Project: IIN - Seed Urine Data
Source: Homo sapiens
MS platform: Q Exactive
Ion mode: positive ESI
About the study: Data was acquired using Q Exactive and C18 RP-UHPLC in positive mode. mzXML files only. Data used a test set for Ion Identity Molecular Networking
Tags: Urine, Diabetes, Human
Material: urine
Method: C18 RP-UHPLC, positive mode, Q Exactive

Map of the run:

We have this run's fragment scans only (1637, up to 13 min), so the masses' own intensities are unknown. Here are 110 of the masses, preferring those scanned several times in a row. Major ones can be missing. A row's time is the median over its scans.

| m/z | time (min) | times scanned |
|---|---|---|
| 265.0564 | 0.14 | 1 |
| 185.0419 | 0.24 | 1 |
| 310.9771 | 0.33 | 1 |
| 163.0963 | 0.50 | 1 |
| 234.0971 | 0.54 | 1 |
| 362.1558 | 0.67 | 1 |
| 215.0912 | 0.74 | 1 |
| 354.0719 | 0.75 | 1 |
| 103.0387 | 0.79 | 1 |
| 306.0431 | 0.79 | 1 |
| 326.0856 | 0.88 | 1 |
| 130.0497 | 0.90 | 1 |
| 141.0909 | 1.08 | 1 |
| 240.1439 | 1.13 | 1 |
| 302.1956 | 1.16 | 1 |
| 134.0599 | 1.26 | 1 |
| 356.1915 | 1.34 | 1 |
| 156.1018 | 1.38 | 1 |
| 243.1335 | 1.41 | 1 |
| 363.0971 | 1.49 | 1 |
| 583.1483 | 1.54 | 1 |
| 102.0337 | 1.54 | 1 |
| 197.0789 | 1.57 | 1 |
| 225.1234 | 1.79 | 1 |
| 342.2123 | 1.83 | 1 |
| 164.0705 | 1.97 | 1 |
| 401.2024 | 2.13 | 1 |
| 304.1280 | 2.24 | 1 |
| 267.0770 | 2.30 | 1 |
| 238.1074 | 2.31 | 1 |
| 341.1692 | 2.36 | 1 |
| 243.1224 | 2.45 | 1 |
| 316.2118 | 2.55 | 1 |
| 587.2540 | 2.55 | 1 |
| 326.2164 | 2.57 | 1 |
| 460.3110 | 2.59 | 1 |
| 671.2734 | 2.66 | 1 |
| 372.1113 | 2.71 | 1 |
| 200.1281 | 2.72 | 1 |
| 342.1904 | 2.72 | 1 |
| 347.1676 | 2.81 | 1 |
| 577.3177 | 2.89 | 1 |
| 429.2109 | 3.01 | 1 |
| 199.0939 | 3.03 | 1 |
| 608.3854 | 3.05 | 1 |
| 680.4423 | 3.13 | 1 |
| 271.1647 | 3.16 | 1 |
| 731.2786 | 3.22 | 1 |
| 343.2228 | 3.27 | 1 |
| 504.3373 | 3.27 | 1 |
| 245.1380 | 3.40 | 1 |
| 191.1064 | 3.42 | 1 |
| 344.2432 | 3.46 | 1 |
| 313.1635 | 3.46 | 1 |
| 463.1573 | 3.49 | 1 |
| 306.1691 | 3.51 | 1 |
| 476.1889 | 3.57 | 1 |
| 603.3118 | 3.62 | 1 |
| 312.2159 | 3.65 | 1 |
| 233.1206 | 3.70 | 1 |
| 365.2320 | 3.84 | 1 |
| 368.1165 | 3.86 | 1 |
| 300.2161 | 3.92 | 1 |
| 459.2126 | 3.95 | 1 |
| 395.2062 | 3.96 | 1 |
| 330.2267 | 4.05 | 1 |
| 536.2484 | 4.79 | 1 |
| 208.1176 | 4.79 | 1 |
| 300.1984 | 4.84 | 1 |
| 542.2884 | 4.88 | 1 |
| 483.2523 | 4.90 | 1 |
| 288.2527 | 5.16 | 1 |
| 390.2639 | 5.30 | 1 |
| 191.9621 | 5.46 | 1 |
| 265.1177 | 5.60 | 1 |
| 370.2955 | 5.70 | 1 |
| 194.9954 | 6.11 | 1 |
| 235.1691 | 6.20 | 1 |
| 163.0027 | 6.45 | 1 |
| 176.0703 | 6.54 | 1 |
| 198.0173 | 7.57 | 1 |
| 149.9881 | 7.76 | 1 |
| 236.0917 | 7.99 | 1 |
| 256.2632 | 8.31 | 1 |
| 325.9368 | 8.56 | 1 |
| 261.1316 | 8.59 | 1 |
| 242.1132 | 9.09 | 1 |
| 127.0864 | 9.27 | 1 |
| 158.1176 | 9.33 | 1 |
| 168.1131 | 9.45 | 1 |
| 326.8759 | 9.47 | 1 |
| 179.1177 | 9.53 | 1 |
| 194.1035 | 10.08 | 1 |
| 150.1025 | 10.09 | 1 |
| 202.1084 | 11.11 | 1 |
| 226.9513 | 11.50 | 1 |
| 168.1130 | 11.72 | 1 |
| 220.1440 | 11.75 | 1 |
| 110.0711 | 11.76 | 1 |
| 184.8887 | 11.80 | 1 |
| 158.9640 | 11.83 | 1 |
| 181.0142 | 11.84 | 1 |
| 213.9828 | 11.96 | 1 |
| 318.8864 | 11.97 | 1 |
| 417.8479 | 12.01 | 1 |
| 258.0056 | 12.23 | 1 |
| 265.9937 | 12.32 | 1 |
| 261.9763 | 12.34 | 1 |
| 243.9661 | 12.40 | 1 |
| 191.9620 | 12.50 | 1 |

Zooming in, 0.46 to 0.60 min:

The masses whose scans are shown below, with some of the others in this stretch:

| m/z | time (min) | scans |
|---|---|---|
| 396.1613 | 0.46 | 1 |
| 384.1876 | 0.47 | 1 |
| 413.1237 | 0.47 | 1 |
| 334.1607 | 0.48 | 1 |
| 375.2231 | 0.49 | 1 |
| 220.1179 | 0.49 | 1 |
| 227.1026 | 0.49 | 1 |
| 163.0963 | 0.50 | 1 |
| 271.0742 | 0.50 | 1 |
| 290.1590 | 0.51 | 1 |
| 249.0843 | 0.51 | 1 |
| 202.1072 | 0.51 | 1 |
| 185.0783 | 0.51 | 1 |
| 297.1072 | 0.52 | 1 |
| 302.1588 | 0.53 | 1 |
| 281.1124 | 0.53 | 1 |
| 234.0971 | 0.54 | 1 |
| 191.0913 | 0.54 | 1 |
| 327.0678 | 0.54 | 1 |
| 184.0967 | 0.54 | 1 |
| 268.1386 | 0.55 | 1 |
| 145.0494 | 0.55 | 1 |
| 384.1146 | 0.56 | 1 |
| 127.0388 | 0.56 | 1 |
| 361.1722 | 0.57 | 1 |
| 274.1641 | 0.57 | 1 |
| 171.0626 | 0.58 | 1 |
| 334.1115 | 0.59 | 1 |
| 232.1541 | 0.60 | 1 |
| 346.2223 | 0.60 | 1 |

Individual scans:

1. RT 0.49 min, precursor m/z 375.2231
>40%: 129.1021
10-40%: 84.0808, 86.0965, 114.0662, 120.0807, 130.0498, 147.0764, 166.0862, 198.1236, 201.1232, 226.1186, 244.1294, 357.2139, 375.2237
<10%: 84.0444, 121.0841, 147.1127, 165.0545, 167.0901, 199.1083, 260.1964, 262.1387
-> [M+H]+ of C16H30N4O6; a weak lead is Asp-Lys-Ile, CCC(C)C(NC(=O)C(CCCCN)NC(=O)C(N)CC(=O)O)C(=O)O or something close to it.
Annotated peaks:
- m/z 84.0444 C4H6NO+
- m/z 84.0808 C5H10N+
- m/z 86.0965 C5H12N+
- m/z 114.0662 C4H8N3O+
- m/z 120.0807 C8H10N+
- m/z 129.1021 C6H13N2O+
- m/z 130.0498 C5H8NO3+
- m/z 147.0764 C5H11N2O3+
- m/z 147.1127 C6H15N2O2+
- m/z 165.0545 C9H9O3+
- m/z 166.0862 C9H12NO2+
- m/z 198.1236 C9H16N3O2+
- m/z 199.1083 C9H15N2O3+
- m/z 201.1232 C9H17N2O3+
- m/z 226.1186 C10H16N3O3+
- m/z 244.1294 C10H18N3O4+
- m/z 260.1964 C12H26N3O3+
- m/z 262.1387 C10H20N3O5+
- m/z 357.2139 C16H29N4O5+ loss of H2O
- m/z 375.2237 C16H31N4O6+ (precursor)

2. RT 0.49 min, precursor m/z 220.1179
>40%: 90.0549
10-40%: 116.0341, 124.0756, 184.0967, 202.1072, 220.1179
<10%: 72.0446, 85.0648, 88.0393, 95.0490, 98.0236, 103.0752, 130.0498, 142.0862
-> pantothenic acid, C9H17NO5, [M+H]+, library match (level 2). SMILES CC(C)(CO)C(O)C(=O)NCCC(=O)O Isomers are not excluded.
Annotated peaks:
- m/z 72.0446 C3H6NO+
- m/z 85.0648 C5H9O+
- m/z 90.0549 C3H8NO2+
- m/z 95.0490 C6H7O+
- m/z 98.0236 C4H4NO2+
- m/z 103.0752 C5H11O2+
- m/z 116.0341 C4H6NO3+
- m/z 124.0756 C7H10NO+
- m/z 142.0862 C7H12NO2+ loss of C2H6O3
- m/z 184.0967 C9H14NO3+ loss of 2 H2O
- m/z 202.1072 C9H16NO4+ loss of H2O
- m/z 220.1179 C9H18NO5+ (precursor)

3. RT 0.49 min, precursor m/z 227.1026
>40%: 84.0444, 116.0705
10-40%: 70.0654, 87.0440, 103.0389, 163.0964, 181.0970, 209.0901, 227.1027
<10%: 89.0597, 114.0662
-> C10H14N2O4, [M+H]+: PyroGlu-Pro or an isomer (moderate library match). O=C1CCC(C(=O)N2CCCC2C(=O)O)N1. Compound class: Organic acids and derivatives > Carboxylic acids and derivatives.
Annotated peaks:
- m/z 70.0654 C4H8N+
- m/z 84.0444 C4H6NO+
- m/z 116.0705 C5H10NO2+
- m/z 181.0970 C9H13N2O2+ loss of CH2O2
- m/z 227.1027 C10H15N2O4+ (precursor)

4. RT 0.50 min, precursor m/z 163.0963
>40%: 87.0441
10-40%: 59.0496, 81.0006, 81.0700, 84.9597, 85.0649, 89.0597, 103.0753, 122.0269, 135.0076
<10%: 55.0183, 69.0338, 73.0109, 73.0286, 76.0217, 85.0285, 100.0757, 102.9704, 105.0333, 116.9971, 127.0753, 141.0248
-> Ion formula probably C7H15O4+. May be an in-source fragment.
Annotated peaks:
- m/z 55.0183 C3H3O+
- m/z 59.0496 C3H7O+
- m/z 69.0338 C4H5O+
- m/z 73.0286 C3H5O2+ loss of C4H10O2
- m/z 81.0700 C6H9+
- m/z 85.0285 C4H5O2+
- m/z 85.0649 C5H9O+ loss of C2H6O3
- m/z 87.0441 C4H7O2+ loss of C3H8O2
- m/z 89.0597 C4H9O2+ loss of C3H6O2
- m/z 103.0753 C5H11O2+ loss of C2H4O2
- m/z 127.0753 C7H11O2+ loss of 2 H2O

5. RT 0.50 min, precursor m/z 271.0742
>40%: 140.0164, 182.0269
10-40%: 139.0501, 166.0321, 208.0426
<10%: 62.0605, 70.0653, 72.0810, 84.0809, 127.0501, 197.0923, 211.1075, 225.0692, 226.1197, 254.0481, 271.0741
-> Likely 3-(Cystein-S-yl)paracetamol, CC(=O)Nc1ccc(O)c(SCC(N)C(=O)O)c1 (C11H14N2O4S, [M+H]+). Likely class: Carboxylic acids and derivatives.
Annotated peaks:
- m/z 62.0605 C2H8NO+
- m/z 70.0653 C4H8N+
- m/z 72.0810 C4H10N+
- m/z 84.0809 C5H10N+
- m/z 127.0501 C5H7N2O2+
- m/z 139.0501 C6H7N2O2+
- m/z 140.0164 C6H6NOS+
- m/z 166.0321 C8H8NOS+
- m/z 182.0269 C8H8NO2S+ loss of C3H7NO2
- m/z 197.0923 C9H13N2O3+ loss of C2H2OS
- m/z 208.0426 C10H10NO2S+ loss of CH5NO2
- m/z 211.1075 C10H15N2O3+ loss of COS
- m/z 225.0692 C10H13N2O2S+ loss of CH2O2
- m/z 254.0481 C11H12NO4S+ loss of NH3
- m/z 271.0741 C11H15N2O4S+ (precursor)
Possible structures for C11H14N2O4S [M+H]+ (probability):
- 3-(Cystein-S-yl)paracetamol, CC(=O)Nc1ccc(O)c(SCC(N)C(=O)O)c1 74%
- other 26%

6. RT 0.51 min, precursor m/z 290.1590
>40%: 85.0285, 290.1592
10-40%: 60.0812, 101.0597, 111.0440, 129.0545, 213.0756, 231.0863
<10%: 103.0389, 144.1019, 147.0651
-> C13H23NO6, seen as [M+H]+: CAR 6:1;O2. The places of the oxygens and of any double bond are not determined. (acylcarnitine).
Annotated peaks:
- m/z 60.0812 C3H10N+
- m/z 85.0285 C4H5O2+
- m/z 101.0597 C5H9O2+
- m/z 103.0389 C4H7O3+
- m/z 111.0440 C6H7O2+
- m/z 129.0545 C6H9O3+
- m/z 144.1019 C7H14NO2+
- m/z 213.0756 C10H13O5+
- m/z 231.0863 C10H15O6+ loss of C3H9N
- m/z 290.1592 C13H24NO6+ (precursor)

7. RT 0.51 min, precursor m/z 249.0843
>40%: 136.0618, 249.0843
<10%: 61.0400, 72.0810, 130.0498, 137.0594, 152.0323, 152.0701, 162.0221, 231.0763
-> Elutes with scan 3, and the two masses fit one molecule, C10H14N2O4, as [M+H]+ there and [M+Na]+ here. That would make the ion C10H14N2NaO4+.

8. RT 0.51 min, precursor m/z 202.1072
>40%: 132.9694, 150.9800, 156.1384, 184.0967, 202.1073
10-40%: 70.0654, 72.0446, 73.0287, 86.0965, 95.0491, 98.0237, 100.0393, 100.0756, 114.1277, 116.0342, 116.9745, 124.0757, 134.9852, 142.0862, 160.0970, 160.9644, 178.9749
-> Appears at about the same time as scan 2, and the two masses fit one molecule, C9H17NO5, as [M+H]+ there and [M+H-H2O]+ here. So this ion is probably C9H16NO4+.
Annotated peaks:
- m/z 70.0654 C4H8N+
- m/z 72.0446 C3H6NO+
- m/z 73.0287 C3H5O2+
- m/z 86.0965 C5H12N+
- m/z 95.0491 C6H7O+
- m/z 98.0237 C4H4NO2+
- m/z 100.0393 C4H6NO2+
- m/z 100.0756 C5H10NO+
- m/z 114.1277 C7H16N+ loss of C2O4
- m/z 116.0342 C4H6NO3+ loss of C5H10O
- m/z 124.0757 C7H10NO+ loss of C2H6O3
- m/z 142.0862 C7H12NO2+ loss of C2H4O2
- m/z 160.0970 C7H14NO3+ loss of C2H2O
- m/z 184.0967 C9H14NO3+ loss of H2O
- m/z 202.1073 C9H16NO4+ (precursor)

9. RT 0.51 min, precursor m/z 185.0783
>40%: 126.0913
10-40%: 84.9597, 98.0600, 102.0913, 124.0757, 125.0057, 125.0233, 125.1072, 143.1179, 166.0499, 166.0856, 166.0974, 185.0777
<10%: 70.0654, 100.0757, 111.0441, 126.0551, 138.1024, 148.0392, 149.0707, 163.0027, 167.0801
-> Ion formula probably C7H14NaO4+. Another ion of the same compound would help confirm this. Some main peaks are unassigned, so the spectrum may be mixed.

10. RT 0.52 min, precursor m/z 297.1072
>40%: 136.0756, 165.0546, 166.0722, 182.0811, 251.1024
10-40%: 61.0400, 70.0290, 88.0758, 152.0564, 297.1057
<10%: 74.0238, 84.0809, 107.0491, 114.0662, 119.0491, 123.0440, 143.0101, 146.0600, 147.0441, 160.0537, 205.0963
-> Composition C13H17N2O6+; not identified further.
Annotated peaks:
- m/z 70.0290 C3H4NO+
- m/z 74.0238 C2H4NO2+
- m/z 84.0809 C5H10N+
- m/z 88.0758 C4H10NO+
- m/z 107.0491 C7H7O+
- m/z 119.0491 C8H7O+
- m/z 123.0440 C7H7O2+
- m/z 136.0756 C8H10NO+
- m/z 146.0600 C9H8NO+
- m/z 147.0441 C9H7O2+
- m/z 165.0546 C9H9O3+
- m/z 182.0811 C9H12NO3+
- m/z 205.0963 C11H13N2O2+ loss of C2H4O4
- m/z 251.1024 C12H15N2O4+ loss of CH2O2
- m/z 297.1057 C13H17N2O6+ (precursor)

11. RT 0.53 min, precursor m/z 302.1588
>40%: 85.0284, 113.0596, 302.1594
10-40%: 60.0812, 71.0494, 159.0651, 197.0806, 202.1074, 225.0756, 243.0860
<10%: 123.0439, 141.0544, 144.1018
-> Fragments are those of a acylcarnitine. Mass fits CAR 7:2;O2, C14H23NO6, as [M+H]+. The places of the oxygens and of any double bond are not determined.
Annotated peaks:
- m/z 60.0812 C3H10N+
- m/z 71.0494 C4H7O+
- m/z 85.0284 C4H5O2+
- m/z 113.0596 C6H9O2+
- m/z 123.0439 C7H7O2+
- m/z 141.0544 C7H9O3+
- m/z 144.1018 C7H14NO2+
- m/z 159.0651 C7H11O4+
- m/z 197.0806 C10H13O4+
- m/z 202.1074 C9H16NO4+
- m/z 225.0756 C11H13O5+
- m/z 243.0860 C11H15O6+ loss of C3H9N
- m/z 302.1594 C14H24NO6+ (precursor)

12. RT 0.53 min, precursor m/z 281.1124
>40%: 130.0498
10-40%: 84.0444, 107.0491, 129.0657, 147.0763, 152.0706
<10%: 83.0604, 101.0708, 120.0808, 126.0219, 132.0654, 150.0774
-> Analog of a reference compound (NC(=O)CCC(NC(=O)CCc1ccccc1)C(=O)O); mass difference +1.9793, +O -CH2. Likely C13H16N2O5, observed as [M+H]+. Treat the relationship as a lead only.
Annotated peaks:
- m/z 83.0604 C4H7N2+
- m/z 84.0444 C4H6NO+
- m/z 101.0708 C4H9N2O+
- m/z 107.0491 C7H7O+
- m/z 129.0657 C5H9N2O2+
- m/z 130.0498 C5H8NO3+
- m/z 147.0763 C5H11N2O3+
- m/z 152.0706 C8H10NO2+

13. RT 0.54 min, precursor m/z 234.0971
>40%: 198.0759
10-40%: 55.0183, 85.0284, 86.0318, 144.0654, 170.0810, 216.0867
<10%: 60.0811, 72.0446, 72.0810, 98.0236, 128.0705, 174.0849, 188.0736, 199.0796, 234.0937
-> Likely formula C9H15NO6 ([M+H]+, ion C9H16NO6+). Likely class: Carboxylic acids and derivatives.
Annotated peaks:
- m/z 55.0183 C3H3O+
- m/z 60.0811 C3H10N+
- m/z 72.0446 C3H6NO+
- m/z 72.0810 C4H10N+
- m/z 85.0284 C4H5O2+
- m/z 98.0236 C4H4NO2+
- m/z 128.0705 C6H10NO2+
- m/z 144.0654 C6H10NO3+ loss of C3H6O3
- m/z 170.0810 C8H12NO3+ loss of CH2O2 + H2O
- m/z 198.0759 C9H12NO4+ loss of 2 H2O
- m/z 216.0867 C9H14NO5+ loss of H2O
Possible structures for C9H15NO6 [M+H]+ (probability):
- CC(C)(C(=O)O)C(O)C(=O)NCCC(=O)O 50%
- other 50%

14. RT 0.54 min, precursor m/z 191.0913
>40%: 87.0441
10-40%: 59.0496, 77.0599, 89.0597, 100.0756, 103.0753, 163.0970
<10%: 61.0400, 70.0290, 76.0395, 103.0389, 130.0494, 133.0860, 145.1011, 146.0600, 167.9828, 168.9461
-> Composition C8H15O5+; not identified further.
Annotated peaks:
- m/z 59.0496 C3H7O+
- m/z 77.0599 C3H9O2+
- m/z 87.0441 C4H7O2+
- m/z 89.0597 C4H9O2+
- m/z 103.0389 C4H7O3+ loss of C4H8O2
- m/z 103.0753 C5H11O2+ loss of C3H4O3
- m/z 133.0860 C6H13O3+ loss of C2H2O2
- m/z 163.0970 C7H15O4+ loss of CO

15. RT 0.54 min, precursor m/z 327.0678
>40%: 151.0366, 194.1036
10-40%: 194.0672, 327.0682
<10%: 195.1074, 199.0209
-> Likely formula C12H16O9 ([M+Na]+, ion C12H16NaO9+). Likely class: Organooxygen compounds.
Annotated peaks:
- m/z 151.0366 C6H8NaO3+
- m/z 199.0209 C6H8NaO6+
- m/z 327.0682 C12H16NaO9+ (precursor)
Possible structures for C12H16O9 [M+Na]+ (probability):
- CC1=C(OC2OC(C(=O)O)C(O)C(O)C2O)C(=O)C(C)O1 (in silico) 11%
- other 89%

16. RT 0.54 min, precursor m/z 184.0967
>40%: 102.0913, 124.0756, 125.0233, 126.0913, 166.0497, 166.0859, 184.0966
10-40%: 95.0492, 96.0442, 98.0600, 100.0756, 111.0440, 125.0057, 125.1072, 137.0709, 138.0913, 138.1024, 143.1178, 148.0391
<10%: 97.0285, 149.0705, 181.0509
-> Composition C9H14NO3+; not identified further.
Annotated peaks:
- m/z 95.0492 C6H7O+ loss of C3H7NO2
- m/z 96.0442 C5H6NO+ loss of C4H8O2
- m/z 97.0285 C5H5O2+ loss of C4H9NO
- m/z 98.0600 C5H8NO+ loss of C4H6O2
- m/z 100.0756 C5H10NO+ loss of C4H4O2
- m/z 102.0913 C5H12NO+ loss of C4H2O2
- m/z 111.0440 C6H7O2+ loss of C3H7NO
- m/z 124.0756 C7H10NO+ loss of C2H4O2
- m/z 125.0233 C6H5O3+ loss of C3H9N
- m/z 126.0913 C7H12NO+ loss of C2H2O2
- m/z 138.0913 C8H12NO+ loss of CH2O2
- m/z 166.0859 C9H12NO2+ loss of H2O
- m/z 184.0966 C9H14NO3+ (precursor)

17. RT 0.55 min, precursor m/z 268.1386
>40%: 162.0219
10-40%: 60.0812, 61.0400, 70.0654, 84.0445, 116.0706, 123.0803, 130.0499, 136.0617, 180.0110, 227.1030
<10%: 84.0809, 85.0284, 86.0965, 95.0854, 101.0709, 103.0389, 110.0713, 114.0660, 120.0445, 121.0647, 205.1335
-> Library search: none. No formula scored well. Small ions: 136.0617 C5H6N5+, 116.0706 C5H10NO2+, 114.0660 C4H8N3O+, 110.0713 C5H8N3+, 103.0389 C4H7O3+, 101.0709 C4H9N2O+, 86.0965 C5H12N+, 84.0809 C5H10N+, 84.0445 C4H6NO+, 70.0654 C4H8N+, 60.0812 C3H10N+. Often a marker: 136.0617 (protonated adenine), 84.0445 (glutamate or glutamine fragment); isomers are possible.

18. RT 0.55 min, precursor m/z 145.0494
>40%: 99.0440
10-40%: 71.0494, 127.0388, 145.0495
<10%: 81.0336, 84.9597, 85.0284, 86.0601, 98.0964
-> Composition C6H9O4+; not identified further.
Annotated peaks:
- m/z 71.0494 C4H7O+ loss of C2H2O3
- m/z 81.0336 C5H5O+ loss of CH2O2 + H2O
- m/z 85.0284 C4H5O2+ loss of C2H4O2
- m/z 99.0440 C5H7O2+ loss of CH2O2
- m/z 127.0388 C6H7O3+ loss of H2O
- m/z 145.0495 C6H9O4+ (precursor)

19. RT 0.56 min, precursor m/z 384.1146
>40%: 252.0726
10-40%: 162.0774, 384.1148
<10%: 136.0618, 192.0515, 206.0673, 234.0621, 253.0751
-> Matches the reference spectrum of S-N6-succinyladenosine. Formula C14H17N5O8, ion [M+H]+, structure n1cnc(NC(CC(=O)O)C(=O)O)c2ncn(C3OC(CO)C(O)C3O)c12. No standard was run, so an isomer is possible.
Annotated peaks:
- m/z 136.0618 C5H6N5+ protonated adenine
- m/z 162.0774 C7H8N5+
- m/z 192.0515 C7H6N5O2+
- m/z 206.0673 C8H8N5O2+
- m/z 234.0621 C9H8N5O3+
- m/z 252.0726 C9H10N5O4+
- m/z 384.1148 C14H18N5O8+ (precursor)

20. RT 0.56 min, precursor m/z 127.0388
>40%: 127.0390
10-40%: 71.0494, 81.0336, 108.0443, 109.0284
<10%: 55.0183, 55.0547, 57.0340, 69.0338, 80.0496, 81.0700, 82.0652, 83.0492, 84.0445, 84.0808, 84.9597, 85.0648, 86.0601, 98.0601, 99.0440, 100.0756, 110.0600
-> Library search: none. No formula scored well. Neutral losses: H2O to 109.0284, CO to 99.0440, CH2O2 to 81.0336. Small ions: 109.0284 C6H5O2+, 99.0440 C5H7O2+, 83.0492 C5H7O+, 81.0336 C5H5O+, 71.0494 C4H7O+, 69.0338 C4H5O+, 57.0340 C3H5O+, 55.0547 C4H7+, 55.0183 C3H3O+.

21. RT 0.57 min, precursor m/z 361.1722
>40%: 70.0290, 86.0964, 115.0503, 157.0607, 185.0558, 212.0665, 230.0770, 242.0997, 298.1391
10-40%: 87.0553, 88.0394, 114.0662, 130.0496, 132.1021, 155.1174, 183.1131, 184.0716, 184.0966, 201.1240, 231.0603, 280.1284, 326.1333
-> Likely formula C14H24N4O7 ([M+H]+, ion C14H25N4O7+).
Annotated peaks:
- m/z 70.0290 C3H4NO+
- m/z 86.0964 C5H12N+
- m/z 87.0553 C3H7N2O+
- m/z 88.0394 C3H6NO2+
- m/z 114.0662 C4H8N3O+
- m/z 115.0503 C4H7N2O2+
- m/z 130.0496 C5H8NO3+
- m/z 132.1021 C6H14NO2+
- m/z 155.1174 C8H15N2O+
- m/z 157.0607 C6H9N2O3+
- m/z 183.1131 C9H15N2O2+
- m/z 184.0716 C7H10N3O3+
- m/z 184.0966 C9H14NO3+
- m/z 185.0558 C7H9N2O4+
- m/z 201.1240 C9H17N2O3+
- m/z 212.0665 C8H10N3O4+
- m/z 230.0770 C8H12N3O5+
- m/z 231.0603 C8H11N2O6+
- m/z 242.0997 C9H14N4O4+•
- m/z 280.1284 C13H18N3O4+
- m/z 298.1391 C13H20N3O5+ loss of CH5NO2
- m/z 326.1333 C14H20N3O6+ loss of H2O + NH3

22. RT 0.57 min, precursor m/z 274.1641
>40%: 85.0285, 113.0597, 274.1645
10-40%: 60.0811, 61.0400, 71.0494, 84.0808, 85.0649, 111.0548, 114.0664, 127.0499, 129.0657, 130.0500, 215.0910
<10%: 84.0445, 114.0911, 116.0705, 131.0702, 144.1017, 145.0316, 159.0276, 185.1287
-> acylcarnitine; CAR 6:1;O; C13H23NO5; [M+H]+.
Annotated peaks:
- m/z 60.0811 C3H10N+
- m/z 71.0494 C4H7O+
- m/z 84.0445 C4H6NO+
- m/z 84.0808 C5H10N+
- m/z 85.0285 C4H5O2+
- m/z 85.0649 C5H9O+
- m/z 113.0597 C6H9O2+
- m/z 114.0911 C6H12NO+
- m/z 130.0500 C5H8NO3+
- m/z 131.0702 C6H11O3+
- m/z 144.1017 C7H14NO2+
- m/z 215.0910 C10H15O5+ loss of C3H9N
- m/z 274.1645 C13H24NO5+ (precursor)

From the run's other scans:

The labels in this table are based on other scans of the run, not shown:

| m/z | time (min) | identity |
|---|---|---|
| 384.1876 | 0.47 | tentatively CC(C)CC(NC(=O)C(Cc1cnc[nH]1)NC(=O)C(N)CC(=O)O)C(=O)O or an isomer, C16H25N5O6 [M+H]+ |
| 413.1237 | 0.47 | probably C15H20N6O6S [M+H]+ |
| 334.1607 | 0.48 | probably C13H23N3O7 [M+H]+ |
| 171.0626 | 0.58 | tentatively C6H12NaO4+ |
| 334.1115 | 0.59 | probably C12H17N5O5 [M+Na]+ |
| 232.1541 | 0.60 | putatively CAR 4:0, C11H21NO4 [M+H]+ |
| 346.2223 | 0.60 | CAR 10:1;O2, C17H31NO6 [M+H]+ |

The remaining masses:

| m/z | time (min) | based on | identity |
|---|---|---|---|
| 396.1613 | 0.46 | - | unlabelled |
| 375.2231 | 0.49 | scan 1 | tentatively Asp-Lys-Ile or an isomer, C16H30N4O6 [M+H]+ |
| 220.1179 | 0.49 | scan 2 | putatively pantothenic acid, C9H17NO5 [M+H]+ |
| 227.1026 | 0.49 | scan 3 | tentatively PyroGlu-Pro or an isomer, C10H14N2O4 [M+H]+ |
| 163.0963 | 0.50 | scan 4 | tentatively C7H15O4+ |
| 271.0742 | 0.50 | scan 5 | likely 3-(Cystein-S-yl)paracetamol, C11H14N2O4S [M+H]+ |
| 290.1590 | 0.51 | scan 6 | putatively CAR 6:1;O2, C13H23NO6 [M+H]+ |
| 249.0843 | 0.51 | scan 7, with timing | probably [M+Na]+ of the molecule that gives 227.1026 (tentatively PyroGlu-Pro or an isomer) |
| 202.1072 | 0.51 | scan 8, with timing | probably [M+H-H2O]+ of the molecule that gives 220.1179 (putatively pantothenic acid) |
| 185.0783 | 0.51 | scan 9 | tentatively C7H14NaO4+ (the spectrum may be mixed) |
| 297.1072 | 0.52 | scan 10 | C13H17N2O6+ |
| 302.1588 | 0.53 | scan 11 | CAR 7:2;O2, C14H23NO6 [M+H]+ |
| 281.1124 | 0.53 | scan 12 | probably C13H16N2O5 [M+H]+ |
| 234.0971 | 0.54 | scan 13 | probably C9H15NO6 [M+H]+ |
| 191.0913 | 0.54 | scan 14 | C8H15O5+ |
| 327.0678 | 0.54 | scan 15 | probably C12H16O9 [M+Na]+ |
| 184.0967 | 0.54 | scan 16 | C9H14NO3+ |
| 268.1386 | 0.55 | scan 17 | unlabelled |
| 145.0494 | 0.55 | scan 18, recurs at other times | C6H9O4+ (perhaps background, or a peak's tail) |
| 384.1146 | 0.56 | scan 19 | putatively S-N6-succinyladenosine, C14H17N5O8 [M+H]+ |
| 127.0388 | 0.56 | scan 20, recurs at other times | unlabelled (perhaps background, or a peak's tail) |
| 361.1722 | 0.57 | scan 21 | probably C14H24N4O7 [M+H]+ |
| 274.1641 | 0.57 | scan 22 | CAR 6:1;O, C13H23NO5 [M+H]+ |

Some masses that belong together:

- At 0.49 min, 2 masses probably come from one molecule, putatively pantothenic acid (C9H17NO5): 220.1179 [M+H]+ and 202.1072 [M+H-H2O]+.
- At 0.49 min, 2 masses probably come from one molecule, tentatively PyroGlu-Pro or an isomer (C10H14N2O4): 227.1026 [M+H]+ and 249.0843 [M+Na]+.